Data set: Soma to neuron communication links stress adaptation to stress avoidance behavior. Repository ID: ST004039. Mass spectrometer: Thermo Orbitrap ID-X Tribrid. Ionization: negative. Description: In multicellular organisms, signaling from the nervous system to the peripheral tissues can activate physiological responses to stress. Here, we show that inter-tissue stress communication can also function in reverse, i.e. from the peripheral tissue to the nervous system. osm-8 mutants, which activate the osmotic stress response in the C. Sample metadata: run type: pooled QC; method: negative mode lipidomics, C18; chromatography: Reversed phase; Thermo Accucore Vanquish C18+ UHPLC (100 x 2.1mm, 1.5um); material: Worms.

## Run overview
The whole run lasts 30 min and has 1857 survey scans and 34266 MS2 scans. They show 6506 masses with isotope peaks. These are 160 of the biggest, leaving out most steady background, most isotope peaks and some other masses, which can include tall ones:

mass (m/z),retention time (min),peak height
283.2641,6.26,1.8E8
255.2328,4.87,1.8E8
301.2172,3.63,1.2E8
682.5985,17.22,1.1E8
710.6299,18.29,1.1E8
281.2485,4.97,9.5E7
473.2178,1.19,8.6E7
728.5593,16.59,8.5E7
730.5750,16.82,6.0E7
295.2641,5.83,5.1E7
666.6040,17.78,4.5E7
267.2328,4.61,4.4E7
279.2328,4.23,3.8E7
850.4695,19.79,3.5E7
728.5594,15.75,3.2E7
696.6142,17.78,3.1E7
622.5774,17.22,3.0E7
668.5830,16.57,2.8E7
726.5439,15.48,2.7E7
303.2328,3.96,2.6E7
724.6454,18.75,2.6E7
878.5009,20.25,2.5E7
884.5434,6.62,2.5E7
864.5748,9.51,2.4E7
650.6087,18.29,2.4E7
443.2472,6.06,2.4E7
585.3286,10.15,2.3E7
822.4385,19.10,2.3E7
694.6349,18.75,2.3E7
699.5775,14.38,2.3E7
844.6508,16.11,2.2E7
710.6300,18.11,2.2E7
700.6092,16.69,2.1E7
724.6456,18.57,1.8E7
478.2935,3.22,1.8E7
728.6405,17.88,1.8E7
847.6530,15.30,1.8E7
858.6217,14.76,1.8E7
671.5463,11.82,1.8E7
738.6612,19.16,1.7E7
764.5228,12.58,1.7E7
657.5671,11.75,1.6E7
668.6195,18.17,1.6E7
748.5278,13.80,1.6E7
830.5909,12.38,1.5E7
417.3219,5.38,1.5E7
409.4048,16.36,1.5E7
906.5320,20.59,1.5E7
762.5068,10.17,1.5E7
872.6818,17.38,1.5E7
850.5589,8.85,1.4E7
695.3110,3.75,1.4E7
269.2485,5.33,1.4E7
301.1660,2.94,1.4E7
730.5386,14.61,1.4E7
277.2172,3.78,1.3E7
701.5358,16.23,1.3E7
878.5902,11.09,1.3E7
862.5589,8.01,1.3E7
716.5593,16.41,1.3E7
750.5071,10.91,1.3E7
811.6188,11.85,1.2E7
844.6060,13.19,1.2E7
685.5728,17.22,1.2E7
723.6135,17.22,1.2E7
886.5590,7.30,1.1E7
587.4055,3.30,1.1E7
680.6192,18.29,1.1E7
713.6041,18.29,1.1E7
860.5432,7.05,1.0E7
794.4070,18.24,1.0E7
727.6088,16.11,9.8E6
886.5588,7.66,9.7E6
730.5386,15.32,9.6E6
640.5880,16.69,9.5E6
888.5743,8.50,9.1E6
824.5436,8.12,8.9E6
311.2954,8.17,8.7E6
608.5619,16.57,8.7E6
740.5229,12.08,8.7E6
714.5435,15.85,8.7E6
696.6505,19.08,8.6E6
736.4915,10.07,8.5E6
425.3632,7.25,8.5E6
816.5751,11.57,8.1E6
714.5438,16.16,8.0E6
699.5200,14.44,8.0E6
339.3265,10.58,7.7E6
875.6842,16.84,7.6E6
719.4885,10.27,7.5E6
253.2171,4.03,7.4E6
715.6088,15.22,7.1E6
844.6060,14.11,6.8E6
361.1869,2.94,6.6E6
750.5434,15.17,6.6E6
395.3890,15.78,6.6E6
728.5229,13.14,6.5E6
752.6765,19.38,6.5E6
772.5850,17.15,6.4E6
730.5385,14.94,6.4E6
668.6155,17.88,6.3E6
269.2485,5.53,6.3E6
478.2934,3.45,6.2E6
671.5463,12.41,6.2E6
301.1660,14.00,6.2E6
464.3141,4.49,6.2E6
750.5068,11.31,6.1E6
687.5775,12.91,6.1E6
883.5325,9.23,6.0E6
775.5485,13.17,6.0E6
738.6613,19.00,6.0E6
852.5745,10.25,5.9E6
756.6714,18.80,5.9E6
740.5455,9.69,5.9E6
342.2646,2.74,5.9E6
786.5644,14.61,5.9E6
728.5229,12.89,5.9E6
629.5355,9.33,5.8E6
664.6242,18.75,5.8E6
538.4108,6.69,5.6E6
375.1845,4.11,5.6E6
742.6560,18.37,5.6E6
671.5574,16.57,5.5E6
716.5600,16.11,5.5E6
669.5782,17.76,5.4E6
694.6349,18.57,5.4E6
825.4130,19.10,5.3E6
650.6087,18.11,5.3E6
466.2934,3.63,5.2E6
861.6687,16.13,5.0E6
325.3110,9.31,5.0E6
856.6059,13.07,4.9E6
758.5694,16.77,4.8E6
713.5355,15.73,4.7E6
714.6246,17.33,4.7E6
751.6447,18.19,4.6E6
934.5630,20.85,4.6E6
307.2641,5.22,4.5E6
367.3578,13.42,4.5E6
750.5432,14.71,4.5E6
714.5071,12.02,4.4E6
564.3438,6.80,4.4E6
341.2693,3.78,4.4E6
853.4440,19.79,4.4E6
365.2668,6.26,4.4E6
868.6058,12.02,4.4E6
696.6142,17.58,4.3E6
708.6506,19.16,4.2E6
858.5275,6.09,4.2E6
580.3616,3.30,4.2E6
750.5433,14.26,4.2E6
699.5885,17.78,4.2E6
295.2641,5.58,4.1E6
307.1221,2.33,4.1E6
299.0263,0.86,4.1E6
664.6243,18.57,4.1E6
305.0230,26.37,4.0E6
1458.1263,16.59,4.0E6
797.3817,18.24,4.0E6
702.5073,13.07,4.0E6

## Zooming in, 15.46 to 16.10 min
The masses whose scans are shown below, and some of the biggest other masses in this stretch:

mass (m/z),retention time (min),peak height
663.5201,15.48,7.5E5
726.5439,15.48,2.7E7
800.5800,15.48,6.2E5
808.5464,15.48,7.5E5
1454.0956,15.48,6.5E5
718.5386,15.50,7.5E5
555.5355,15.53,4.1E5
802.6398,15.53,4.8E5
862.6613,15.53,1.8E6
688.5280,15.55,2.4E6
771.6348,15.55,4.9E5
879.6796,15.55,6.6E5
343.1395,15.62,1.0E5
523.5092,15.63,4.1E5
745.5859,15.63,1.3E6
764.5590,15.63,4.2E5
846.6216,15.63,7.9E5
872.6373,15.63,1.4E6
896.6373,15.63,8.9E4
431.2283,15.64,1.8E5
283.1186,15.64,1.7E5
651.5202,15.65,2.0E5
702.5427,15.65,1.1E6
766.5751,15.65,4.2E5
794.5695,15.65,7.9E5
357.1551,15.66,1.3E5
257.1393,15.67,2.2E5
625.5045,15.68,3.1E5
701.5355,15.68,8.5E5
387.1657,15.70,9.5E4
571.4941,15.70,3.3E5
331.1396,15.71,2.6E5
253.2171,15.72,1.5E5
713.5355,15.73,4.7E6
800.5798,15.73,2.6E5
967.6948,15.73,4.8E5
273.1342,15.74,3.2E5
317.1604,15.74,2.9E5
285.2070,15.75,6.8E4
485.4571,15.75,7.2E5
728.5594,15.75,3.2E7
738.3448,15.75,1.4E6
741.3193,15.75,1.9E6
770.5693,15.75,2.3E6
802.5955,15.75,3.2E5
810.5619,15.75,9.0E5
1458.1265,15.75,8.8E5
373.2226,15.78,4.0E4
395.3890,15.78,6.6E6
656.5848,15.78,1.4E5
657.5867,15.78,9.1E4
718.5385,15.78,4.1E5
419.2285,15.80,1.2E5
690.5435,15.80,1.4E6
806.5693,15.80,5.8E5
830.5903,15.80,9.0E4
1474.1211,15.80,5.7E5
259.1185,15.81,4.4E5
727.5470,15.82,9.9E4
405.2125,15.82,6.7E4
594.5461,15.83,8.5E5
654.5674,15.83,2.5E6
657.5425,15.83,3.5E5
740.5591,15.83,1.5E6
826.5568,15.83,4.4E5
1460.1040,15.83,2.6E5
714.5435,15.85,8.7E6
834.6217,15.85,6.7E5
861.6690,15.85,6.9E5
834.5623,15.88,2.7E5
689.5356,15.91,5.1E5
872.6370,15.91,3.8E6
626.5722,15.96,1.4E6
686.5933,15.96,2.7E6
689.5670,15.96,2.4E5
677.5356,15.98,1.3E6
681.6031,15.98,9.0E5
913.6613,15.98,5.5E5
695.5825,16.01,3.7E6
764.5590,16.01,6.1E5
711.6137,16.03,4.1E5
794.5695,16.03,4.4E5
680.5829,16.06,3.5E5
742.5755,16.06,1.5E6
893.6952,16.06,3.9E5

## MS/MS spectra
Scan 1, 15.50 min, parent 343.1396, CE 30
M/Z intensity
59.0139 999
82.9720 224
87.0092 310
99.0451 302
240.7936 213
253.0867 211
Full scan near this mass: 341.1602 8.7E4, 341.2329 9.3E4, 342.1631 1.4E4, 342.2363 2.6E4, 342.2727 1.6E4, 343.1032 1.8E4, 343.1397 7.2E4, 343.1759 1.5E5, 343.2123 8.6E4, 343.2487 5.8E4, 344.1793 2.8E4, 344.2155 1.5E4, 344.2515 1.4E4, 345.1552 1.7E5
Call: The ion is C16H23O8-.
Peak assignments: 59.0139 C2H3O2- | 87.0092 C3H3O3- | 99.0451 C5H7O2- | 253.0867 C16H13O3-

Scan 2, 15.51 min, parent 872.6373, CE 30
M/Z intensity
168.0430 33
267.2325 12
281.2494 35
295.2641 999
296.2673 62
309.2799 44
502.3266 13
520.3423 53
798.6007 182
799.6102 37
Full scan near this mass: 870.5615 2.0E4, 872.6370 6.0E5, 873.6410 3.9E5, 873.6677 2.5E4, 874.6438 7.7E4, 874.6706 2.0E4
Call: PC 19:1_19:1, C46H88NO8P, [M+CH3COO]-; phosphatidylcholine by its class-specific fragments.
Peak assignments: 295.2641 C19H35O2- | 309.2799 C20H37O2- | 798.6007 C45H85NO8P-

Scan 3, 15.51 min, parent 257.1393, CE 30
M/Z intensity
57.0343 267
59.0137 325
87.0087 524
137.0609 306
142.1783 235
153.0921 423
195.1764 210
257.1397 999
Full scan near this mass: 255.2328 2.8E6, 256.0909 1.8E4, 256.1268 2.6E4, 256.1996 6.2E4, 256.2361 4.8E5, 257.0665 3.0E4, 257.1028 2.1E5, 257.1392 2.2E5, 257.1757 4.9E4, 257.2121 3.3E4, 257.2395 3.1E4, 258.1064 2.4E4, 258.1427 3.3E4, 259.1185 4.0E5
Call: The ion is C13H21O5-.
Peak assignments: 57.0343 C3H5O- | 59.0137 C2H3O2- | 87.0087 C3H3O3- | 137.0609 C8H9O2- | 153.0921 C9H13O2- | 257.1397 precursor

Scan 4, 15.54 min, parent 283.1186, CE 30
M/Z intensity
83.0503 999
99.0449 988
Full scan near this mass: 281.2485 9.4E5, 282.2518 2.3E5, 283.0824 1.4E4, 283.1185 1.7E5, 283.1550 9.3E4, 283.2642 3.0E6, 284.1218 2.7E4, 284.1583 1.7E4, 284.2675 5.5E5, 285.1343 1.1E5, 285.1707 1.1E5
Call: The ion is C14H19O6-.
Peak assignments: 83.0503 C5H7O- | 99.0449 C5H7O2-

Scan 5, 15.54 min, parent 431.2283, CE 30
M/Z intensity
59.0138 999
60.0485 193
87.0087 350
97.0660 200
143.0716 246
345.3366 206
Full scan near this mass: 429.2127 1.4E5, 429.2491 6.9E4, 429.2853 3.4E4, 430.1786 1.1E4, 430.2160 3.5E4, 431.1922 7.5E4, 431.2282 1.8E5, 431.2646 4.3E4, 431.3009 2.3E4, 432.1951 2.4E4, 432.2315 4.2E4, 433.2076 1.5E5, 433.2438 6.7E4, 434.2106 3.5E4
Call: Ion formula probably C21H35O9-.
Peak assignments: 59.0138 C2H3O2- | 87.0087 C3H3O3- | 97.0660 C6H9O- | 143.0716 C7H11O3-

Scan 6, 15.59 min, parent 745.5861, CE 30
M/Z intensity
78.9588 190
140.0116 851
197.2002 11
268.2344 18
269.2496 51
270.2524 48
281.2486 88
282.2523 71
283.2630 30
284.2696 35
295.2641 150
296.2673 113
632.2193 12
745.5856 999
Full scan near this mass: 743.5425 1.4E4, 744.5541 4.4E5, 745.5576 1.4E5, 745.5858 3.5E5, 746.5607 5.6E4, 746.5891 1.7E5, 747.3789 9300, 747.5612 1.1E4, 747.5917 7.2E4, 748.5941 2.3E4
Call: Lipid PE-Cer 39:1;O3 (C41H83N2O7P, [M-H]-); chains and positions are not fixed.
Peak assignments: 78.9588 O3P- | 140.0116 C2H7NO4P- | 281.2486 C18H33O2- | 295.2641 C19H35O2- | 745.5856 precursor

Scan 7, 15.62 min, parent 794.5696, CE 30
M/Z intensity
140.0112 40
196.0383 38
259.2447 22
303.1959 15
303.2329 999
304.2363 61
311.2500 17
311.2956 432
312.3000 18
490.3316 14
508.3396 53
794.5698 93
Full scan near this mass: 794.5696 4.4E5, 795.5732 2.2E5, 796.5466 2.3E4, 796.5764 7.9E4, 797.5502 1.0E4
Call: phosphatidylethanolamine; PE 20:0_20:4; C45H82NO8P; [M-H]-. Chain lengths come from the fragments; sn-positions and double-bond positions are open.
Peak assignments: 140.0112 C2H7NO4P- | 303.2329 C20H31O2- | 311.2956 C20H39O2- | 508.3396 C25H51NO7P- | 794.5698 precursor

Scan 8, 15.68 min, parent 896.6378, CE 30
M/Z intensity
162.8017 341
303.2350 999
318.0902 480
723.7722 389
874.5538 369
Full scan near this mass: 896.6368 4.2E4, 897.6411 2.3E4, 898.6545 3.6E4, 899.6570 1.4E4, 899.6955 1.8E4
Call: The ion is C50H91NO10P-.

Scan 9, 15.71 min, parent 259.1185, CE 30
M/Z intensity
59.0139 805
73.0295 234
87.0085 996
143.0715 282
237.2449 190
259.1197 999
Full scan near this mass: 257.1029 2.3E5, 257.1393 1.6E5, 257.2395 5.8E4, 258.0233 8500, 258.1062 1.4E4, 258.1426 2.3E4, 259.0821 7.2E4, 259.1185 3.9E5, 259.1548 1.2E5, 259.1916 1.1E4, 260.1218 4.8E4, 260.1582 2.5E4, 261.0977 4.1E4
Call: The ion is C12H19O6-.
Peak assignments: 59.0139 C2H3O2- | 73.0295 C3H5O2- | 87.0085 C3H3O3- | 143.0715 C7H11O3- | 259.1197 precursor

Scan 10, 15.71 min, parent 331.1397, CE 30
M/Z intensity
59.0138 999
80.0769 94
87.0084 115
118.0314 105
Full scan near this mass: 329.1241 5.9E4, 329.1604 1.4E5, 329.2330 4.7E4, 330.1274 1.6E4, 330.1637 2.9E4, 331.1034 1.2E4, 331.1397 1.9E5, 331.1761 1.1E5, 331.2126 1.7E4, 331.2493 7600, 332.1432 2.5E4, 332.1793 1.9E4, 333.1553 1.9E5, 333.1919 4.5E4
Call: The ion is C15H23O8-.
Peak assignments: 59.0138 C2H3O2- | 87.0084 C3H3O3-

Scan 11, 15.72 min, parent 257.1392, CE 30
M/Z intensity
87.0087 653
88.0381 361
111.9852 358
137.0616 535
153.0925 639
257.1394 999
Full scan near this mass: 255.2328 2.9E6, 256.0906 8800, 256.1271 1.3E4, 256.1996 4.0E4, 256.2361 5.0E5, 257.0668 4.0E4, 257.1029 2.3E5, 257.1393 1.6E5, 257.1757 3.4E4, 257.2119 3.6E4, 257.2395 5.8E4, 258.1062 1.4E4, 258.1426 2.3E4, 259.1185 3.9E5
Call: The ion is C13H21O5-.
Peak assignments: 87.0087 C3H3O3- | 137.0616 C8H9O2- | 153.0925 C9H13O2- | 257.1394 precursor

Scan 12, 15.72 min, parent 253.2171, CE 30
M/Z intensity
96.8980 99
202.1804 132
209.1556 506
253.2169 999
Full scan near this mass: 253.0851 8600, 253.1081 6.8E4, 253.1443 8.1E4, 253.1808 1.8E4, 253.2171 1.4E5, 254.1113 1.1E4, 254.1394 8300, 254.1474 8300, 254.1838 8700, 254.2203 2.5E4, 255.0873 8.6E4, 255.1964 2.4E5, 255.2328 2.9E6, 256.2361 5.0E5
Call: The ion is C16H29O2-. May be an in-source fragment.
Peak assignments: 209.1556 C13H21O2- | 253.2169 precursor

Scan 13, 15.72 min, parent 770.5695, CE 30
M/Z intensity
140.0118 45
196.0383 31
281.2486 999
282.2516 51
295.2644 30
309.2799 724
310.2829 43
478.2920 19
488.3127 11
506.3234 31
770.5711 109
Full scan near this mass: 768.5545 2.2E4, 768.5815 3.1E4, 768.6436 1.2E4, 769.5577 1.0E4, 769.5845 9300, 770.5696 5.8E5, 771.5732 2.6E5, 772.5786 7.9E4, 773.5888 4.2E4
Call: phosphatidylethanolamine; PE 18:1_20:1; C43H82NO8P; [M-H]-.
Peak assignments: 140.0118 C2H7NO4P- | 281.2486 C18H33O2- | 309.2799 C20H37O2- | 770.5711 precursor

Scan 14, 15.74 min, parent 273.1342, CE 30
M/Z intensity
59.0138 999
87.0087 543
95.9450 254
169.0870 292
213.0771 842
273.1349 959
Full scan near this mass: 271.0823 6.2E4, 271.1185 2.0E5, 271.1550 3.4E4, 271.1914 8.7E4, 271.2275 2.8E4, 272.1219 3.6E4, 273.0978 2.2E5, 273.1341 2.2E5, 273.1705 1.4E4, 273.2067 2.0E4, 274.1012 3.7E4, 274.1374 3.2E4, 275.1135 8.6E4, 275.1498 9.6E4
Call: The ion is C13H21O6-.
Peak assignments: 59.0138 C2H3O2- | 87.0087 C3H3O3- | 169.0870 C9H13O3- | 213.0771 C10H13O5- | 273.1349 precursor

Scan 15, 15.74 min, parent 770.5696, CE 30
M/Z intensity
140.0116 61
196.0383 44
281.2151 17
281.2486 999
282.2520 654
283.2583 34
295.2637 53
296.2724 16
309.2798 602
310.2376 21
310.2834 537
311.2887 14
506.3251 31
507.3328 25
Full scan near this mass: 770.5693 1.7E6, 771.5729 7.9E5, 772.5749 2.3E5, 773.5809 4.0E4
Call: Fragments are those of a phosphatidylethanolamine. Mass fits PE 18:1_20:1, C43H82NO8P, as [M-H]-.
Peak assignments: 140.0116 C2H7NO4P- | 196.0383 C5H11NO5P- | 281.2486 C18H33O2- | 295.2637 C19H35O2- | 309.2798 C20H37O2-

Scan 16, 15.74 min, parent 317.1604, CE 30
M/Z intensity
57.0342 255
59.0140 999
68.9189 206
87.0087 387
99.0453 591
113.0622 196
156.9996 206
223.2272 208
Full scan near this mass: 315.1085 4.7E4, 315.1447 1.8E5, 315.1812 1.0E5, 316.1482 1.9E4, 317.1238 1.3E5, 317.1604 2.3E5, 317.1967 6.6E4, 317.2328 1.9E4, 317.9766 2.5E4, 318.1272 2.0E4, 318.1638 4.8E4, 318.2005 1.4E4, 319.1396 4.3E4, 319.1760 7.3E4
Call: The ion is C15H25O7-.
Peak assignments: 57.0342 C3H5O- | 59.0140 C2H3O2- | 87.0087 C3H3O3- | 99.0453 C5H7O2-

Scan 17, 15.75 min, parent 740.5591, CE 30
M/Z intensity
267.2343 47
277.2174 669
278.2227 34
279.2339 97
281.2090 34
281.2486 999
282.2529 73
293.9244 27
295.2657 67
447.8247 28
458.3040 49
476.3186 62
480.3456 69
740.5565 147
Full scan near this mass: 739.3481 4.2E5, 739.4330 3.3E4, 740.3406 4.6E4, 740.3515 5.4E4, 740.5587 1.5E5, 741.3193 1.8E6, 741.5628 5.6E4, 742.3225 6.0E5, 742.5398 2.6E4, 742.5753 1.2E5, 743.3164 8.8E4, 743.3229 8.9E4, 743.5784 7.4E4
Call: Ion formula probably C42H79NO7P-.
Peak assignments: 277.2174 C18H29O2- | 279.2339 C18H31O2- | 281.2486 C18H33O2- | 458.3040 C24H45NO5P- | 480.3456 C24H51NO6P- | 740.5565 precursor

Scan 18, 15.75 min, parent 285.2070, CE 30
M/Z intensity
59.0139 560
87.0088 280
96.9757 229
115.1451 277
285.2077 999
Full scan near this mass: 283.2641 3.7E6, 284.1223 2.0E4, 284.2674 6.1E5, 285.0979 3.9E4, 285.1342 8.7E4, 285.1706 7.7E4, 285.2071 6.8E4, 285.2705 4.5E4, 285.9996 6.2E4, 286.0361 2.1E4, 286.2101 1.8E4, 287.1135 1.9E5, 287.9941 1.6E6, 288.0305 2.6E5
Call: The ion is C16H29O4-.
Peak assignments: 59.0139 C2H3O2- | 87.0088 C3H3O3- | 285.2077 precursor

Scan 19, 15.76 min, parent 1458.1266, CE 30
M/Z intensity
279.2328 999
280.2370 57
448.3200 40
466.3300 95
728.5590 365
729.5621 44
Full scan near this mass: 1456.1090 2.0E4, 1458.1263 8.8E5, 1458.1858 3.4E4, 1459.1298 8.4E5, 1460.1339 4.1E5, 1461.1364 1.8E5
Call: The ion is C82H159N2O14P2-. Class: Glycerophospholipids. This ion alone may not settle the call.
Peak assignments: 279.2328 C18H31O2- | 466.3300 C23H49NO6P-

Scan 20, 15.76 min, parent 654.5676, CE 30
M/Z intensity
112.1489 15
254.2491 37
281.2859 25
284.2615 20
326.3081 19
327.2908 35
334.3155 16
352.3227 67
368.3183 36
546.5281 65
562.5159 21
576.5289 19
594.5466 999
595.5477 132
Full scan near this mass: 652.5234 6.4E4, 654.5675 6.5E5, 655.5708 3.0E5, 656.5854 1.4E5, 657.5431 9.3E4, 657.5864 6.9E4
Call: The ion is C39H76NO6-.
Peak assignments: 352.3227 C22H42NO2- | 594.5466 C37H72NO4-

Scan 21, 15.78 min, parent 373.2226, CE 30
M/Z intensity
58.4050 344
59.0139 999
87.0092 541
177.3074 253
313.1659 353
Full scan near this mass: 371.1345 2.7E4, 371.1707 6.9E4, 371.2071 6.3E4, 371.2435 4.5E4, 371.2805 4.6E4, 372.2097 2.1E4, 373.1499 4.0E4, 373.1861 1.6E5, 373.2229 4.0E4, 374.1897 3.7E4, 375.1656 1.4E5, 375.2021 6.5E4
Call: The ion is C19H33O7-. The spectrum may be mixed.
Peak assignments: 59.0139 C2H3O2- | 87.0092 C3H3O3- | 313.1659 C16H25O6-

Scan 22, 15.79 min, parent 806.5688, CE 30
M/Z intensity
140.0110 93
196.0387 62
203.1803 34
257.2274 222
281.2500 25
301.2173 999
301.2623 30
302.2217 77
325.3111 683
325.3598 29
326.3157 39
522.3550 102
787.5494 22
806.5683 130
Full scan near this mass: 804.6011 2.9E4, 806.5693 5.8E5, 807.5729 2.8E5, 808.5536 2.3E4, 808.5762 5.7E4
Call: PE 20:5_21:0, C46H82NO8P, [M-H]-; phosphatidylethanolamine by its class-specific fragments. Chain lengths come from the fragments; sn-positions and double-bond positions are open.
Peak assignments: 140.0110 C2H7NO4P- | 196.0387 C5H11NO5P- | 257.2274 C19H29- | 301.2173 C20H29O2- | 325.3111 C21H41O2- | 522.3550 C26H53NO7P- | 806.5683 precursor

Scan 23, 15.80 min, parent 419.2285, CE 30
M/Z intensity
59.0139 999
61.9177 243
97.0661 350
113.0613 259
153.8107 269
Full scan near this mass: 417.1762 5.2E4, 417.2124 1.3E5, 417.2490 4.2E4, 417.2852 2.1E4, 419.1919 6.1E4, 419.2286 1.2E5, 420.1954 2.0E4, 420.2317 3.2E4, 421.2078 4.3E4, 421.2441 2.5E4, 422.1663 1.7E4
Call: The ion is C20H35O9-. A better scan would help confirm this.
Peak assignments: 59.0139 C2H3O2- | 97.0661 C6H9O- | 113.0613 C6H9O2-

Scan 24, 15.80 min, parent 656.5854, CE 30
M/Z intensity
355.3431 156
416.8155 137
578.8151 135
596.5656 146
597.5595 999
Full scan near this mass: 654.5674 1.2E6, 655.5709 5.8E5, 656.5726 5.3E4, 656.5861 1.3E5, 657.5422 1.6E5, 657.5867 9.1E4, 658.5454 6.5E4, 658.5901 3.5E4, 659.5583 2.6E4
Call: Reads as inorganic or metal-containing ion.

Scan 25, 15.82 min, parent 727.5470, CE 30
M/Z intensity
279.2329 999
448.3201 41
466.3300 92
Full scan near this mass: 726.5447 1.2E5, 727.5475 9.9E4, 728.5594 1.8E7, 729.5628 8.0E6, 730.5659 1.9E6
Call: Tentatively the lipid PE O-36:3 (C41H78NO7P, [M-H]-). The selected precursor is its M+1 isotope peak.

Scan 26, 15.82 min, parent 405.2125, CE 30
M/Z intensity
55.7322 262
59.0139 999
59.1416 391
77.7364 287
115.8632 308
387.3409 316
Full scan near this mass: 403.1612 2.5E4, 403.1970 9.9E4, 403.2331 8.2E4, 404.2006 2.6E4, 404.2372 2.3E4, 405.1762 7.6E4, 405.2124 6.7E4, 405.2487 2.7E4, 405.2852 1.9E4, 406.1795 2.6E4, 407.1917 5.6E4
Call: Ion formula probably C19H33O9-. Some main peaks are unassigned, so the spectrum may be mixed. The spectrum may be mixed.

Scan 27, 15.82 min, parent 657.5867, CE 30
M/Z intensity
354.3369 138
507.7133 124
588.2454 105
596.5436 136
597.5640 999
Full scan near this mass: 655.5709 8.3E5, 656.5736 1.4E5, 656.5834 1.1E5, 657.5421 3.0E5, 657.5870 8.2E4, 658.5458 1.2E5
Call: Reads as inorganic or metal-containing ion. The spectrum may be mixed.

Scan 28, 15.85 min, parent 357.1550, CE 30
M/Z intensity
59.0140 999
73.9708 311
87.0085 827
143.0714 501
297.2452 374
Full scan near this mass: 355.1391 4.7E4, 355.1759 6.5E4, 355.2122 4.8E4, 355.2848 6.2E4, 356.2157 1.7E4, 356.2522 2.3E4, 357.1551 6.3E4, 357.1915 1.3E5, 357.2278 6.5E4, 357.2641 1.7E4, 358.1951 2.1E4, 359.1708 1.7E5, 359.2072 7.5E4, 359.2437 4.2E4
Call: The ion is C17H25O8-.
Peak assignments: 59.0140 C2H3O2- | 87.0085 C3H3O3- | 143.0714 C7H11O3-

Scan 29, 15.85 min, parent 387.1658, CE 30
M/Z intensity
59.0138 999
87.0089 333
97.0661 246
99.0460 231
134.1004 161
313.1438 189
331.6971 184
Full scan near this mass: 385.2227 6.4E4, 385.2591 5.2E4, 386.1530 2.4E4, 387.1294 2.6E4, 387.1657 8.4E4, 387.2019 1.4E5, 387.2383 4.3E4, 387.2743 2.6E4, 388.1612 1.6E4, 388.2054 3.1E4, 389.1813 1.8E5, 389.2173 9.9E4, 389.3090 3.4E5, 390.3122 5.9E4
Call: The ion is C18H27O9-.
Peak assignments: 59.0138 C2H3O2- | 87.0089 C3H3O3- | 97.0661 C6H9O- | 99.0460 C5H7O2-

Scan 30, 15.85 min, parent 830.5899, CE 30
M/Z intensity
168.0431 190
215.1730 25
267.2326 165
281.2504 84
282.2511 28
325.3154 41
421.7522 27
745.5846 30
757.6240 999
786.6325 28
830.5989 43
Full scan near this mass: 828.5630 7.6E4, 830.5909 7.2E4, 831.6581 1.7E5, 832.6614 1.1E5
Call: Ion formula probably C45H85NO10P-. This ion alone may not settle the call.

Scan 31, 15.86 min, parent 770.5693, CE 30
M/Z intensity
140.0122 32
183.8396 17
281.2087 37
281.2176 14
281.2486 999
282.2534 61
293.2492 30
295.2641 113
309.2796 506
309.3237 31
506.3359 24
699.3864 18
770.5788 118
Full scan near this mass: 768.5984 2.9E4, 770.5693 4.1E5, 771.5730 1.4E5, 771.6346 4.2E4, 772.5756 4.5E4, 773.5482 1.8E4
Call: [M-H]- of PE 18:1_20:1, C43H82NO8P (rule-based lipid annotation).
Peak assignments: 281.2486 C18H33O2- | 295.2641 C19H35O2- | 309.2796 C20H37O2- | 770.5788 precursor

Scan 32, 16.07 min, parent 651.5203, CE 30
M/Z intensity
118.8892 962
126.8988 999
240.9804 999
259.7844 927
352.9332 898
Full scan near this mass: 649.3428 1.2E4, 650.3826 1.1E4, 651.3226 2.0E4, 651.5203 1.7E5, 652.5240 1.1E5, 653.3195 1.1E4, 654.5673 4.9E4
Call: Reads as inorganic or metal-containing ion.

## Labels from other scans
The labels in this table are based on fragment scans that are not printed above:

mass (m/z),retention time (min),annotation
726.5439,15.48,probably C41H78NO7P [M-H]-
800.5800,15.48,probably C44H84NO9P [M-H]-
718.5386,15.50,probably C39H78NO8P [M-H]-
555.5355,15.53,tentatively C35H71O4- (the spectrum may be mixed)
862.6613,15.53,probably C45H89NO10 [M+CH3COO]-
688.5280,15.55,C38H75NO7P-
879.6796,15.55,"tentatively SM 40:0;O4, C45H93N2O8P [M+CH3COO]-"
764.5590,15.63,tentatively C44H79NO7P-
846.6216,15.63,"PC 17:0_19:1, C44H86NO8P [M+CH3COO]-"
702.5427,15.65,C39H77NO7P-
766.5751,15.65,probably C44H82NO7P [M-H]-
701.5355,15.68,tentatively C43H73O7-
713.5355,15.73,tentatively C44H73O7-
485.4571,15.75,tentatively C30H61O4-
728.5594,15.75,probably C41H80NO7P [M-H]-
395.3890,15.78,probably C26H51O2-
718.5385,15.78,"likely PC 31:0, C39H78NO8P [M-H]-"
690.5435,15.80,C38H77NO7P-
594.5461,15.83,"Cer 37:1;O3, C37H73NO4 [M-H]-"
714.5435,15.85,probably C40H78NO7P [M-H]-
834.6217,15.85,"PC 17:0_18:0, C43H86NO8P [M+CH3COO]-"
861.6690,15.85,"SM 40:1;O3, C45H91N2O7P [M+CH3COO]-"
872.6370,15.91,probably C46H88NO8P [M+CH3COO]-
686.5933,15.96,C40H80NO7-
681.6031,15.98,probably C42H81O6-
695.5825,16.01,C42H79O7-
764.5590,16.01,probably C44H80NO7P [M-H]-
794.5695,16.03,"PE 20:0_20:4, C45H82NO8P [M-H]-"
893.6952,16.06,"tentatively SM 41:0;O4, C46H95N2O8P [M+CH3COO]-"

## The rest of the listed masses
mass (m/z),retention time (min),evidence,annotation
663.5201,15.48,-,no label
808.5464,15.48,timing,probably [M-H+CH3COONa]- of the molecule that gives 726.5439 (C41H78NO7P)
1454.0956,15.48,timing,probably [2M-H]- of the molecule that gives 726.5439 (C41H78NO7P)
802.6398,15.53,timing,probably [M-H]- of the molecule that gives 862.6613 (C45H89NO10)
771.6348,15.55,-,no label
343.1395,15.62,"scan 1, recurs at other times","C16H23O8- (perhaps background, or a peak's tail)"
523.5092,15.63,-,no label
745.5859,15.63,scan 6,"PE-Cer 39:1;O3, C41H83N2O7P [M-H]-"
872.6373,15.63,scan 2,"PC 19:1_19:1, C46H88NO8P [M+CH3COO]-"
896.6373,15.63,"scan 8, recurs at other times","probably C50H91NO10P- (perhaps background, or a peak's tail)"
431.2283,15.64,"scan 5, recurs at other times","tentatively C21H35O9- (perhaps background, or a peak's tail)"
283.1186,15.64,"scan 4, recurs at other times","C14H19O6- (perhaps background, or a peak's tail)"
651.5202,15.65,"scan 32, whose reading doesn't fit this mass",no label
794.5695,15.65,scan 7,"PE 20:0_20:4, C45H82NO8P [M-H]-"
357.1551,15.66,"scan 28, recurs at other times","C17H25O8- (perhaps background, or a peak's tail)"
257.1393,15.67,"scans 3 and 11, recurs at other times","C13H21O5- (perhaps background, or a peak's tail)"
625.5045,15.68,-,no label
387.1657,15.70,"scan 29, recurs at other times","C18H27O9- (perhaps background, or a peak's tail)"
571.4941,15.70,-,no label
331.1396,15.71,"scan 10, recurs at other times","C15H23O8- (perhaps background, or a peak's tail)"
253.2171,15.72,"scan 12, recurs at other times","C16H29O2- (perhaps background, or a peak's tail)"
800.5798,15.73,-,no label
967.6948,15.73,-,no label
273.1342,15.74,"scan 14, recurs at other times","C13H21O6- (perhaps background, or a peak's tail)"
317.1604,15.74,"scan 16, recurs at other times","C15H25O7- (perhaps background, or a peak's tail)"
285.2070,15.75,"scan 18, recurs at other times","C16H29O4- (perhaps background, or a peak's tail)"
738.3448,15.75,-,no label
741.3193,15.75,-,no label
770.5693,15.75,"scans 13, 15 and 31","PE 18:1_20:1, C43H82NO8P [M-H]-"
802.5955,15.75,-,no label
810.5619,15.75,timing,probably [M-H+CH3COONa]- of the molecule that gives 728.5594 (C41H80NO7P)
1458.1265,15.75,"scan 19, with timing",probably [2M-H]- of the molecule that gives 728.5594 (C41H80NO7P)
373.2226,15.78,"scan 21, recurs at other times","C19H33O7- (the spectrum may be mixed) (perhaps background, or a peak's tail)"
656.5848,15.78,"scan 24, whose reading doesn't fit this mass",no label
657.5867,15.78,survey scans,probably an isotope peak of 656.5848
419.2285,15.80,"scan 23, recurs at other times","probably C20H35O9- (perhaps background, or a peak's tail)"
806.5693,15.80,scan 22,"PE 20:5_21:0, C46H82NO8P [M-H]-"
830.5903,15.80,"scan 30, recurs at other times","tentatively C45H85NO10P- (perhaps background, or a peak's tail)"
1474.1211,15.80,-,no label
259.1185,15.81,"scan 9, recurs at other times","C12H19O6- (perhaps background, or a peak's tail)"
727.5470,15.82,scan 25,perhaps an isotope peak of C41H77NO7P-
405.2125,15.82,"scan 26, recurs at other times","tentatively C19H33O9- (the spectrum may be mixed) (perhaps background, or a peak's tail)"
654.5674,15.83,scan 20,C39H76NO6-
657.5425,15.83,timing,probably [M+NO3]- of the molecule that gives 594.5461 (Cer 37:1;O3)
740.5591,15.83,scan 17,tentatively C42H79NO7P-
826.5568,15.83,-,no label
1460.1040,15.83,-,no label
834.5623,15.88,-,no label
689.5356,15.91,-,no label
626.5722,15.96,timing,probably [M-H]- of the molecule that gives 686.5933 (C38H77NO5)
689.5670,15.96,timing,probably [M+NO3]- of the molecule that gives 686.5933 (C38H77NO5)
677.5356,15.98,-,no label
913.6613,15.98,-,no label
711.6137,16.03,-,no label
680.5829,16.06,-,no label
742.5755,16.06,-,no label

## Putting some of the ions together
- At 15.48 min, 3 masses probably come from one molecule, C41H78NO7P: 726.5439 [M-H]-, 808.5464 [M-H+CH3COONa]- and 1454.0956 [2M-H]-.
- At 15.53 min, 2 masses probably come from one molecule, C45H89NO10: 862.6613 [M+CH3COO]- and 802.6398 [M-H]-.
- At 15.75 min, 3 masses probably come from one molecule, C41H80NO7P: 728.5594 [M-H]-, 810.5619 [M-H+CH3COONa]- and 1458.1265 [2M-H]-.
- At 15.83 min, 2 masses probably come from one molecule, Cer 37:1;O3 (C37H73NO4): 594.5461 [M-H]- and 657.5425 [M+NO3]-.
- At 15.96 min, 3 masses probably come from one molecule, C38H77NO5: 686.5933 [M+CH3COO]-, 626.5722 [M-H]- and 689.5670 [M+NO3]-.